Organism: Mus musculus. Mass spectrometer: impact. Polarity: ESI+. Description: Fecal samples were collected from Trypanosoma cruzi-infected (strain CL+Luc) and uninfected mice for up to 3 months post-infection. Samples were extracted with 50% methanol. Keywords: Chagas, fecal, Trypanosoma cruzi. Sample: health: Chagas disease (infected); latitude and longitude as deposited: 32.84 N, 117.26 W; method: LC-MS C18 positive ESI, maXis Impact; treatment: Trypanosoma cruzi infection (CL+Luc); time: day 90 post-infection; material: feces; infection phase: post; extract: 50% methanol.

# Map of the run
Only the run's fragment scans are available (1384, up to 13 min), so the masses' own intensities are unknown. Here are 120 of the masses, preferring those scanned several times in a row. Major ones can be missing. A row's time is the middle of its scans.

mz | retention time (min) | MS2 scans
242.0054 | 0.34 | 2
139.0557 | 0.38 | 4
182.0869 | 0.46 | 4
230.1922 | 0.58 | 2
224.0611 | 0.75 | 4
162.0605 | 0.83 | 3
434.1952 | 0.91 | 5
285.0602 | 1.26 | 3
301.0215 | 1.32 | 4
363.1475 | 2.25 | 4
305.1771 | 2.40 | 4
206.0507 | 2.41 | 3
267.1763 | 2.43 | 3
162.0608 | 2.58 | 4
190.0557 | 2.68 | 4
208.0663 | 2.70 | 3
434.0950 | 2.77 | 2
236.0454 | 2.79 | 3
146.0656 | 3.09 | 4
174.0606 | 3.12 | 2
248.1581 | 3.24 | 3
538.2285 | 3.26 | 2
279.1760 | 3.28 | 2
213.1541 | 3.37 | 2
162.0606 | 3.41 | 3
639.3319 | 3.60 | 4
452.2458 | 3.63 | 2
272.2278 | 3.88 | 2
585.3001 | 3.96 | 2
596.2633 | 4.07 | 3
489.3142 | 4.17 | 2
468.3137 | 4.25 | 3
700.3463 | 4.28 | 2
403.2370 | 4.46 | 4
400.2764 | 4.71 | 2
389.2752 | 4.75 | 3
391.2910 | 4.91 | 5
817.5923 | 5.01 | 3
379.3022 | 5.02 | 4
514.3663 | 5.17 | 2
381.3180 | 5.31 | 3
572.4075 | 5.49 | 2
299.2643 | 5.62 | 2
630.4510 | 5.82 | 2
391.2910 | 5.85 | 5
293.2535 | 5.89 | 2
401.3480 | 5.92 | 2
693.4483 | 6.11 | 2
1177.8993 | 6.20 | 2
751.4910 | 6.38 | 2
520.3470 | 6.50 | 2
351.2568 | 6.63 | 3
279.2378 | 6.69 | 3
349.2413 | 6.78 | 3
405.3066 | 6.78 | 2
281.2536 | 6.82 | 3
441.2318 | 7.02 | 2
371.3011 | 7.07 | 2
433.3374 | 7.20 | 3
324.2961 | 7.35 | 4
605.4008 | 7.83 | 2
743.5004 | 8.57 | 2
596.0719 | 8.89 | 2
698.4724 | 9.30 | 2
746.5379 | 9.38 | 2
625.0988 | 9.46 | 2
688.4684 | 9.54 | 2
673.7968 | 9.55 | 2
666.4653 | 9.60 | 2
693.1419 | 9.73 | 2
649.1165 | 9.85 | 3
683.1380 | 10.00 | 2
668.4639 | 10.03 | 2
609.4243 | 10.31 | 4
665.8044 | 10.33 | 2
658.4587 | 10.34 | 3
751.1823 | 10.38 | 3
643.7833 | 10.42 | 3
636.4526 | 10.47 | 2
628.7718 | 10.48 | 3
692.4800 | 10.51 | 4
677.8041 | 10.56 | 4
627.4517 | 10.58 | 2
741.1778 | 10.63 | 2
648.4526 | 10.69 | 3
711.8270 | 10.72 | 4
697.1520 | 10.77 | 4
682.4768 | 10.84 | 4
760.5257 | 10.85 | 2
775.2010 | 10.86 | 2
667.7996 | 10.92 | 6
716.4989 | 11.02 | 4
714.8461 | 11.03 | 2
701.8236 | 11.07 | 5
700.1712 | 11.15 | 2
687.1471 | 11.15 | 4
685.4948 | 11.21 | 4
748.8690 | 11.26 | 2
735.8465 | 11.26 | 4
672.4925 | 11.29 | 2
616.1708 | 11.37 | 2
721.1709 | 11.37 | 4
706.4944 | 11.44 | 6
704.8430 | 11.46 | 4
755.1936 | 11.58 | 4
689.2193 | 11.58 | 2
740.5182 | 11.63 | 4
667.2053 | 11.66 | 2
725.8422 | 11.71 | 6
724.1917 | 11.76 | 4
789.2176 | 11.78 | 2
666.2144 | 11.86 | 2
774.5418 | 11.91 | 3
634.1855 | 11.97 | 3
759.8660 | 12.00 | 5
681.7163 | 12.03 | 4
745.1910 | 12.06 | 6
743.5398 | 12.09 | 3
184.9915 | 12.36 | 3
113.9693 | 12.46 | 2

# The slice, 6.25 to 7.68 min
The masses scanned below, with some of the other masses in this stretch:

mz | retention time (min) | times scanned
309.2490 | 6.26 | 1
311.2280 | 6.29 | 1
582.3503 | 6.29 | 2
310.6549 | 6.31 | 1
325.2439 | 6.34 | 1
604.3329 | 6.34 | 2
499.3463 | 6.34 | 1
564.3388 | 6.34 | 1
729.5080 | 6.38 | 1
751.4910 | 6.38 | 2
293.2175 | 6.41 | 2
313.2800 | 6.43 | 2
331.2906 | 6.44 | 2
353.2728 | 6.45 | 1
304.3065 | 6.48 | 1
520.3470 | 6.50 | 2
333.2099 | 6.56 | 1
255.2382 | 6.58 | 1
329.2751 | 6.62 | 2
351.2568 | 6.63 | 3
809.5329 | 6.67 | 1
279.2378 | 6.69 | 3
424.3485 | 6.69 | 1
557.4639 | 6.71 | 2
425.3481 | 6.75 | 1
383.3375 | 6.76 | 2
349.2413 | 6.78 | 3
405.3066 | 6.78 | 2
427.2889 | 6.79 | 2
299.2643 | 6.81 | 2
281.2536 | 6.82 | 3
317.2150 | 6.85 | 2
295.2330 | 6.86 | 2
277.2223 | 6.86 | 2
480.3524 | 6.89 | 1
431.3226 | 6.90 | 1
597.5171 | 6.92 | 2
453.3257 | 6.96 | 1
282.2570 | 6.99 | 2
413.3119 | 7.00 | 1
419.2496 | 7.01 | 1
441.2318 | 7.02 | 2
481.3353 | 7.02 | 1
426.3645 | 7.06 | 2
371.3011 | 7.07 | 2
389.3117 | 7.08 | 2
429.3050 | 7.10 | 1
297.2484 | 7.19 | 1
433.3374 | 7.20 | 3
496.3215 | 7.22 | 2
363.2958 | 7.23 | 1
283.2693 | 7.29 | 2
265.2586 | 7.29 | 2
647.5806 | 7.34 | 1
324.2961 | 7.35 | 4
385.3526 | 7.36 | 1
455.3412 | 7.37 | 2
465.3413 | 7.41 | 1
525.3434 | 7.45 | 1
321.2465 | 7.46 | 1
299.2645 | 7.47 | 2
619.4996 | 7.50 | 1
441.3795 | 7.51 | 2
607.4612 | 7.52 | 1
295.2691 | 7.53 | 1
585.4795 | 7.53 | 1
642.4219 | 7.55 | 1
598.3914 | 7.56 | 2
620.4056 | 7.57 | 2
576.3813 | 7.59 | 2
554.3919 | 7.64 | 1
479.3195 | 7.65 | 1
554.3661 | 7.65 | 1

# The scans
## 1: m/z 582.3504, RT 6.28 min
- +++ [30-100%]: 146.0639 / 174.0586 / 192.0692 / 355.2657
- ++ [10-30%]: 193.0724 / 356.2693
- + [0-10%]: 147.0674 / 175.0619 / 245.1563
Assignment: Best ion formula, uncertain: C34H48NO7+. This scan alone may not settle the call. Much of the strong signal is not assigned to this ion.

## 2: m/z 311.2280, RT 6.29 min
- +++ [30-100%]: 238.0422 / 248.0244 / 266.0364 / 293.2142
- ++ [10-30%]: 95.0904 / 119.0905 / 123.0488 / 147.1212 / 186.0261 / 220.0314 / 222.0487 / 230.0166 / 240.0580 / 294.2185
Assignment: No formula scored well. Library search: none.

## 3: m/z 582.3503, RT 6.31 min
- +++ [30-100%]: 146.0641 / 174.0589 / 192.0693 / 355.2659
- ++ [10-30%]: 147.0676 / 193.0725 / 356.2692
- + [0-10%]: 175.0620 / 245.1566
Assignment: Best ion formula, uncertain: C30H50N3O6S+. The selected precursor is its M+2 isotope peak.

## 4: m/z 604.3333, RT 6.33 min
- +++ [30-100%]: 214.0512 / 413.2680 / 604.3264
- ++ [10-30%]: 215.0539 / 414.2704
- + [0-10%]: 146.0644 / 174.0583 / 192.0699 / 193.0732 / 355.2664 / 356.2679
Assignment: Best ion formula, uncertain: C34H47NNaO7+.
Candidates for C34H47NO7 [M+Na]+, with the chance of each:
  CC(CCC(=O)O)C1CCC2C3C(O)CC4CC(OC(=O)CC5C(=O)Nc6ccccc65)CCC4(C)C3CC(O)C12C (in silico): 0.23
  something else: 0.77
Peak formulas, by exact mass:
  193.0732 = C7H13O6+
  214.0512 = C12H8NO3+
  355.2664 = C24H35O2+
  604.3264 = precursor

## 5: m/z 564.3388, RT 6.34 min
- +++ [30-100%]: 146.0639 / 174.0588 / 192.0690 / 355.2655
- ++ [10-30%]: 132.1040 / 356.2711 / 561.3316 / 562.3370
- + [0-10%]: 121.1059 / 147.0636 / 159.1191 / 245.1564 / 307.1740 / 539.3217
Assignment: Candidate ion formulas, none certain: C31H50NO6S+ 0.14. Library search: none.

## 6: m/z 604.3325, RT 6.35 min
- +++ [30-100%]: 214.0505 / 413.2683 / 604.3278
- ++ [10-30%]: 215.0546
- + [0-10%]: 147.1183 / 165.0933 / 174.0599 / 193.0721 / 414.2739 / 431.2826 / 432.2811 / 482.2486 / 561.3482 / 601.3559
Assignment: Best ion formula, uncertain: C34H47NNaO7+. Another ion of the same compound would help confirm this.
Peak formulas, by exact mass:
  147.1183 = C11H15+
  165.0933 = C10H13O2+
  193.0721 = C7H13O6+
  604.3278 = precursor

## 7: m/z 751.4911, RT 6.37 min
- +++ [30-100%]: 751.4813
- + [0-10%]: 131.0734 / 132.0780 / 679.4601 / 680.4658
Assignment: Best ion formula, uncertain: C36H72NaO14+. Another ion of the same compound would help confirm this.
Peak formulas, by exact mass:
  679.4601 = C33H68NaO12+ (loss of C3H4O2)
  751.4813 = precursor

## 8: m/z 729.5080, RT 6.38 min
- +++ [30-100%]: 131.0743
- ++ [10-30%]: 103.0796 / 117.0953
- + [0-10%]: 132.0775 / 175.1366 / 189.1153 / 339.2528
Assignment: Best ion formula, uncertain: C36H73O14+. Another ion of the same compound would help confirm this. Much of the strong signal is not assigned to this ion.

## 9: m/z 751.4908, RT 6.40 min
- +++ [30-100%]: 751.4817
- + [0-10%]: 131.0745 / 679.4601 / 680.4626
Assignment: Best ion formula, uncertain: C36H72NaO14+. Another ion of the same compound would help confirm this.
Peak formulas, by exact mass:
  679.4601 = C33H68NaO12+ (loss of C3H4O2)
  751.4817 = precursor

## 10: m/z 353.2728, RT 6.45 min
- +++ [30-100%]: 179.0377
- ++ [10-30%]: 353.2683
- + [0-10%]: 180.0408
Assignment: Best ion formula, uncertain: C21H37O4+. This scan alone may not settle the call. Much of the strong signal is not assigned to this ion.

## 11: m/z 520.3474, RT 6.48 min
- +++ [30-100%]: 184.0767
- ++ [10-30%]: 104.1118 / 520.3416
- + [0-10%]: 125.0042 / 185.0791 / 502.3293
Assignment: Likely formula C26H50NO7P ([M+H]+, ion C26H51NO7P+). Class: Glycerophospholipids.
Peak formulas, by exact mass:
  184.0767 = C12H10NO+
  502.3293 = C26H49NO6P+ (loss of H2O)
  520.3416 = precursor

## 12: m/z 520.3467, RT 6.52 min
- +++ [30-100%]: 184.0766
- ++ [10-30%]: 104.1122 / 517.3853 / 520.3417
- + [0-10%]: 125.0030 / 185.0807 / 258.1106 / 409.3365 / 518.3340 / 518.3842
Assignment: Likely formula C26H50NO7P ([M+H]+, ion C26H51NO7P+). Class: Glycerophospholipids. This scan alone may not settle the call.
Peak formulas, by exact mass:
  184.0766 = C12H10NO+
  258.1106 = C8H21NO6P+
  409.3365 = C25H45O4+ (loss of CH6NO3P)
  520.3417 = precursor

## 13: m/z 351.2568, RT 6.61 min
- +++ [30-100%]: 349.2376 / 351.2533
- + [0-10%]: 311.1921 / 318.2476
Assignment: Candidate ion formulas, none certain: C21H35O4+ 0.30; C22H31N4+ 0.16. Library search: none.

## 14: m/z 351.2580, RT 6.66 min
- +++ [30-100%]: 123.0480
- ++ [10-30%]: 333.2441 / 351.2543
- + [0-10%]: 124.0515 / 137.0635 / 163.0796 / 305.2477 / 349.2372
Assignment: Candidate ion formulas, none certain: C18H39O4S+ 0.25. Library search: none.

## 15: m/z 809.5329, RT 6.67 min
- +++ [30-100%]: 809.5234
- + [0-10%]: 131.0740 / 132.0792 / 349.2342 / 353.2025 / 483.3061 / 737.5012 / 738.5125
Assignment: Best ion formula, uncertain: C39H78NaO15+. Another ion of the same compound would help confirm this.

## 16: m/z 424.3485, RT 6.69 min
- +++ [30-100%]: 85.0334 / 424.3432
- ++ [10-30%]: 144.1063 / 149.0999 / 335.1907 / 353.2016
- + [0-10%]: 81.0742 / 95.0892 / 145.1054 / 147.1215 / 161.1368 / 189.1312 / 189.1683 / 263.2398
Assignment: Best ion formula, uncertain: C25H46NO4+. This scan alone may not settle the call. Much of the strong signal is not assigned to this ion.

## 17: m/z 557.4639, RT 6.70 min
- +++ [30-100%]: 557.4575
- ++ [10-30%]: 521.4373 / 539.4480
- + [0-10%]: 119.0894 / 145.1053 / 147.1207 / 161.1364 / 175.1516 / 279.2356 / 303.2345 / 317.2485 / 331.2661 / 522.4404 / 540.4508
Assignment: Candidate ion formulas, none certain: C33H65O4S+ 0.14. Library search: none.

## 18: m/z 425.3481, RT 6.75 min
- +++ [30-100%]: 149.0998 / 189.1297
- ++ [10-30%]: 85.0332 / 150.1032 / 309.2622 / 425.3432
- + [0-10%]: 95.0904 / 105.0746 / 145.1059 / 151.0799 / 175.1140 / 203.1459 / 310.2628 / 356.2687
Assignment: Best ion formula, uncertain: C29H45O2+. Much of the strong signal is not assigned to this ion.

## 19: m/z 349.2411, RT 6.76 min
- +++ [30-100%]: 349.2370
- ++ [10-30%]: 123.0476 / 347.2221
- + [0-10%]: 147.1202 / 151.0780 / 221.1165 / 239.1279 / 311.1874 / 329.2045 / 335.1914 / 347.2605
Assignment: Best ion formula, uncertain: C21H33O4+. This scan alone may not settle the call.

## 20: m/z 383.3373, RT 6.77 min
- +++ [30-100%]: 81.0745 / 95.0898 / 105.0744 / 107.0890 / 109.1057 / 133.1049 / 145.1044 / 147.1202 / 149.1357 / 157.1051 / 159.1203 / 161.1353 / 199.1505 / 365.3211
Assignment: Best ion formula, uncertain: C27H43O+. Much of the strong signal is not assigned to this ion.

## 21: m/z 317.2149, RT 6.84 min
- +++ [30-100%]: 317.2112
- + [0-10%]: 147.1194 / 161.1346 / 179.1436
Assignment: Best ion formula, uncertain: C20H29O3+. This scan alone may not settle the call.
Candidates for C20H28O3 [M+H]+, with the chance of each:
  hydroxyretinoate, CC(C=CC1=C(C)C(O)CCC1(C)C)=CC=CC(C)=CC(=O)O: 0.10
  C=CC1(C)CC2CCC3C(C)(C(=O)O)CCCC3(C)C2=CC1=O: 0.03
  CC(C=CC1=C(C)CC(O)CC1(C)C)=CC=CC(C)=CC(=O)O: 0.03
  something else: 0.84
Peak formulas, by exact mass:
  161.1346 = C12H17+ (loss of C8H12O3)
  179.1436 = C12H19O+ (loss of C8H10O2)
  317.2112 = precursor

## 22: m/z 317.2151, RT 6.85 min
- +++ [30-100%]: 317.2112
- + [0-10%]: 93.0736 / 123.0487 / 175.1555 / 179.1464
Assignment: Best ion formula, uncertain: C20H29O3+. This scan alone may not settle the call.

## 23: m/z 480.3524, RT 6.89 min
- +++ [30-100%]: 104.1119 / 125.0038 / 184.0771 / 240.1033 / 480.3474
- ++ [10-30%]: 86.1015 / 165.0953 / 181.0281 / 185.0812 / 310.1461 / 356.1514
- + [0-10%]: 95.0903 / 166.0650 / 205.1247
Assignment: Likely formula C24H50NO6P ([M+H]+, ion C24H51NO6P+).

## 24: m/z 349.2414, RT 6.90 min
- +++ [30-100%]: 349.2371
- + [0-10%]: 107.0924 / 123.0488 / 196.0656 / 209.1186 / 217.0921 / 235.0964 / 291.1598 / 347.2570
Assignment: Best ion formula, uncertain: C21H33O4+. This scan alone may not settle the call.

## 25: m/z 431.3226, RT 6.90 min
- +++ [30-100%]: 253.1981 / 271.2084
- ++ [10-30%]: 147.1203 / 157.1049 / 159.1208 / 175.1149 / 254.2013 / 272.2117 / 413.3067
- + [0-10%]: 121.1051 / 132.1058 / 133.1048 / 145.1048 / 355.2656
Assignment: Candidate ion formulas, none certain: C24H47O4S+ 0.08. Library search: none.

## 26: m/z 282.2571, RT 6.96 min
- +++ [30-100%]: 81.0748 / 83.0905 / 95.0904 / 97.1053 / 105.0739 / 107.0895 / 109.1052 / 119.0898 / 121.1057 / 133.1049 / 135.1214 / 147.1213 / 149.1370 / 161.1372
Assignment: No formula scored well. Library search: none.

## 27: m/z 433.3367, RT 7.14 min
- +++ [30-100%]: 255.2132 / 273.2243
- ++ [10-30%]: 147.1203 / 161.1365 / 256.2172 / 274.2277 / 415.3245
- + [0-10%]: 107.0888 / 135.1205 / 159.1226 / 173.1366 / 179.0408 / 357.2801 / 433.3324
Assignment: Best ion formula, uncertain: C27H45O4+. This scan alone may not settle the call.
Candidates for C27H44O4 [M+H]+, with the chance of each:
  CC1COC(C2(O)OC3CC4C5CCC6CC(O)CCC6(C)C5CCC4(C)C3C2C)C1: 0.15
  CC1COC2(OC3CC4C5CCC6CC(O)CCC6(C)C5CCC4(C)C3C2C)C(O)C1: 0.03
  Barbourgenin, CC1C2C(CC3C4CCC5CC(O)CCC5(C)C4CCC32C)OC12CCC(CO)CO2: 0.03
  something else: 0.79
Peak formulas, by exact mass:
  255.2132 = C19H27+ (loss of C8H18O4)
  273.2243 = C19H29O+ (loss of C8H16O3)
  357.2801 = C24H37O2+ (loss of C3H8O2)
  415.3245 = C27H43O3+ (loss of H2O)
  433.3324 = precursor

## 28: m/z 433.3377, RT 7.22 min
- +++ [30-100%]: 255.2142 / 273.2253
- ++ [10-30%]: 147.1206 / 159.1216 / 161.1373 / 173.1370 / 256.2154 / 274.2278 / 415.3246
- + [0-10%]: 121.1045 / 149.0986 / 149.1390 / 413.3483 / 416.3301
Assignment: Best ion formula, uncertain: C27H45O4+. This scan alone may not settle the call.
Candidates for C27H44O4 [M+H]+, with the chance of each:
  CC1COC(C2(O)OC3CC4C5CCC6CC(O)CCC6(C)C5CCC4(C)C3C2C)C1: 0.15
  CC1COC2(OC3CC4C5CCC6CC(O)CCC6(C)C5CCC4(C)C3C2C)C(O)C1: 0.03
  Barbourgenin, CC1C2C(CC3C4CCC5CC(O)CCC5(C)C4CCC32C)OC12CCC(CO)CO2: 0.03
  something else: 0.79
Peak formulas, by exact mass:
  255.2142 = C19H27+ (loss of C8H18O4)
  273.2253 = C19H29O+ (loss of C8H16O3)
  415.3246 = C27H43O3+ (loss of H2O)

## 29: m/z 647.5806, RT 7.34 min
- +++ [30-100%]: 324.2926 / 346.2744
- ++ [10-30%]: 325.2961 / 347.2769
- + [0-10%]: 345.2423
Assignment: Best ion formula, uncertain: C40H75N2O4+.
Peak formulas, by exact mass:
  324.2926 = C20H38NO2+
  345.2423 = C22H33O3+
  346.2744 = C22H36NO2+

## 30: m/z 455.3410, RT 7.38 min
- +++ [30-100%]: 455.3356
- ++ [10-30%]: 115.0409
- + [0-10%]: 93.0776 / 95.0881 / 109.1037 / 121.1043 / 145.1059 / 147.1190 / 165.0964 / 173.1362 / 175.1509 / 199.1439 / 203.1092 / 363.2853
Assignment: Likely formula C24H48O6 ([M+Na]+, ion C24H48NaO6+). Class: Fatty Acyls. This scan alone may not settle the call.
Peak formulas, by exact mass:
  115.0409 = C5H7O3+
  147.1190 = C11H15+
  455.3356 = precursor

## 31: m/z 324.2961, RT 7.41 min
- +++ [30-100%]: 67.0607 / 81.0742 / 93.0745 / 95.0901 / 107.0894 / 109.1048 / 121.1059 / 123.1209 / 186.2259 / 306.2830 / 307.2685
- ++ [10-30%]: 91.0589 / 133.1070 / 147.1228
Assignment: Precursor loses NH3 to 307.2685. No formula scored well. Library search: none.

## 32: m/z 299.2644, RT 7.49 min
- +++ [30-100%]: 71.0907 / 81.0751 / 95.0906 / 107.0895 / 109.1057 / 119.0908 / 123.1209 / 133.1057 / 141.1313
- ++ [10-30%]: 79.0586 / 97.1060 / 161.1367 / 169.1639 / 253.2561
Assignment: No formula scored well. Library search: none.

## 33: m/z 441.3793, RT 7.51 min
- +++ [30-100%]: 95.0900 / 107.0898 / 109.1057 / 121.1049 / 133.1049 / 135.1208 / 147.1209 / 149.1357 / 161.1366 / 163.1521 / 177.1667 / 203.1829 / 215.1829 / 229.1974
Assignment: Best ion formula, uncertain: C30H49O2+. This scan alone may not settle the call. Much of the strong signal is not assigned to this ion.

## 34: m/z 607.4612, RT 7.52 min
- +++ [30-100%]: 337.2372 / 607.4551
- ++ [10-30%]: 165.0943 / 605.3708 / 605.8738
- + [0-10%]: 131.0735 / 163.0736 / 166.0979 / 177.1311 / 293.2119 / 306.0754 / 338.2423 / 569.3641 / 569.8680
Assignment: Best ion formula, uncertain: C34H64NaO7+. This scan alone may not settle the call.

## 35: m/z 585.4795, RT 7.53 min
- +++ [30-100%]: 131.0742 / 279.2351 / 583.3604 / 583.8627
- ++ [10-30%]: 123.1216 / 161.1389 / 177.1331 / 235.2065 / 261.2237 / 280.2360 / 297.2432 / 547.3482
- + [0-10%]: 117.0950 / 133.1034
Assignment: Best ion formula, uncertain: C34H65O7+. This scan alone may not settle the call. Much of the strong signal is not assigned to this ion.

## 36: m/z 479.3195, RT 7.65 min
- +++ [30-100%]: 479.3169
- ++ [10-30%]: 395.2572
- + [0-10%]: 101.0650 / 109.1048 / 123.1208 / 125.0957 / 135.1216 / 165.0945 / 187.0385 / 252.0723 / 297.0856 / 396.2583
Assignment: Best ion formula, uncertain: C29H44NaO4+. This scan alone may not settle the call.

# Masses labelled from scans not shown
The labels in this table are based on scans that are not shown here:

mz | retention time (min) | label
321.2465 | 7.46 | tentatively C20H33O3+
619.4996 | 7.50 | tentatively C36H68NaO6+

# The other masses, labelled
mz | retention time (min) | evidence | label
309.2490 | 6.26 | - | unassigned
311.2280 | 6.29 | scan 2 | unassigned
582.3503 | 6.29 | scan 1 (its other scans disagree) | tentatively C34H48NO7+ (the spectrum may be mixed)
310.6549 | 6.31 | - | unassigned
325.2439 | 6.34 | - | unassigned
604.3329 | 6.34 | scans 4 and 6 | tentatively C34H47NNaO7+
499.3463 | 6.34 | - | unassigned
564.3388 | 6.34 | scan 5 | unassigned
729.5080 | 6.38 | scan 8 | tentatively C36H73O14+ (the spectrum may be mixed)
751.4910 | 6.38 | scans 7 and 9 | tentatively C36H72NaO14+
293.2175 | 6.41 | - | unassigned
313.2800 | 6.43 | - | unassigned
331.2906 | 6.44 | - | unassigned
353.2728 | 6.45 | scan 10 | tentatively C21H37O4+ (the spectrum may be mixed)
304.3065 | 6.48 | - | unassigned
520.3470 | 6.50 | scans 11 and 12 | probably C26H50NO7P [M+H]+
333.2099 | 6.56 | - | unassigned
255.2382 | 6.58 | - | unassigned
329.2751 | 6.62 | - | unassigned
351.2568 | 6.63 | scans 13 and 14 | unassigned
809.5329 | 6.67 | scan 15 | tentatively C39H78NaO15+
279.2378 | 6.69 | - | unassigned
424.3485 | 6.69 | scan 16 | tentatively C25H46NO4+ (the spectrum may be mixed)
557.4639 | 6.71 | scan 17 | unassigned
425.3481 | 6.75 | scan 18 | tentatively C29H45O2+ (the spectrum may be mixed)
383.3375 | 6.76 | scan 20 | tentatively C27H43O+ (the spectrum may be mixed)
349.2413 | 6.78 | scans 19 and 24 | tentatively C21H33O4+
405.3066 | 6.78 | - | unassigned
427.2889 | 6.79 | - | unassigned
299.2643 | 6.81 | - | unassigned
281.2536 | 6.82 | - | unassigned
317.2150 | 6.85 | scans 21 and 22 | tentatively C20H29O3+
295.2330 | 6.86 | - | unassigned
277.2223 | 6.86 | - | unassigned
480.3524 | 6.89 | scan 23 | probably C24H50NO6P [M+H]+
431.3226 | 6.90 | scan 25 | unassigned
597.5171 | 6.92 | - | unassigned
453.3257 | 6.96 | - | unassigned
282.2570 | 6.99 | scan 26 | unassigned
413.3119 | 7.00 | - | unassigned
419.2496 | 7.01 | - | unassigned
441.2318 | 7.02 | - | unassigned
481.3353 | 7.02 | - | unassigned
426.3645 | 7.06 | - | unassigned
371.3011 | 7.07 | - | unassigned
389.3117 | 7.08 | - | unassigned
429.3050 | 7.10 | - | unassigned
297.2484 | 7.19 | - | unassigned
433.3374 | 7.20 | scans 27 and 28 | tentatively C27H45O4+
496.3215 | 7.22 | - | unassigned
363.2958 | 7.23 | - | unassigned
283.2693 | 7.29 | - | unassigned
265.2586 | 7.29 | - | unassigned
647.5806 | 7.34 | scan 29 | tentatively C40H75N2O4+
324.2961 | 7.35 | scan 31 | unassigned
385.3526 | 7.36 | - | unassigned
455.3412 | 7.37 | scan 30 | probably C24H48O6 [M+Na]+
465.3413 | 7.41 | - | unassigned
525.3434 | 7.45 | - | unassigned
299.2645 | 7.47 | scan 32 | unassigned
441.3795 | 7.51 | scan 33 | tentatively C30H49O2+ (the spectrum may be mixed)
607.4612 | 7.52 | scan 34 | tentatively C34H64NaO7+
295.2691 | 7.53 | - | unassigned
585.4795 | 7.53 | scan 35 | tentatively C34H65O7+ (the spectrum may be mixed)
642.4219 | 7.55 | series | probably a PEG-type polymer or detergent, in a series 44.026 Da apart in neutral mass
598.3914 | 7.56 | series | probably a PEG-type polymer or detergent, in a series 44.026 Da apart in neutral mass
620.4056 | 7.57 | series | probably a PEG-type polymer or detergent, in a series 44.026 Da apart in neutral mass
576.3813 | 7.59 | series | probably a PEG-type polymer or detergent, in a series 44.026 Da apart in neutral mass
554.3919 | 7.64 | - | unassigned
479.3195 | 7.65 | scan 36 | tentatively C29H44NaO4+
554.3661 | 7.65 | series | probably a PEG-type polymer or detergent, in a series 44.026 Da apart in neutral mass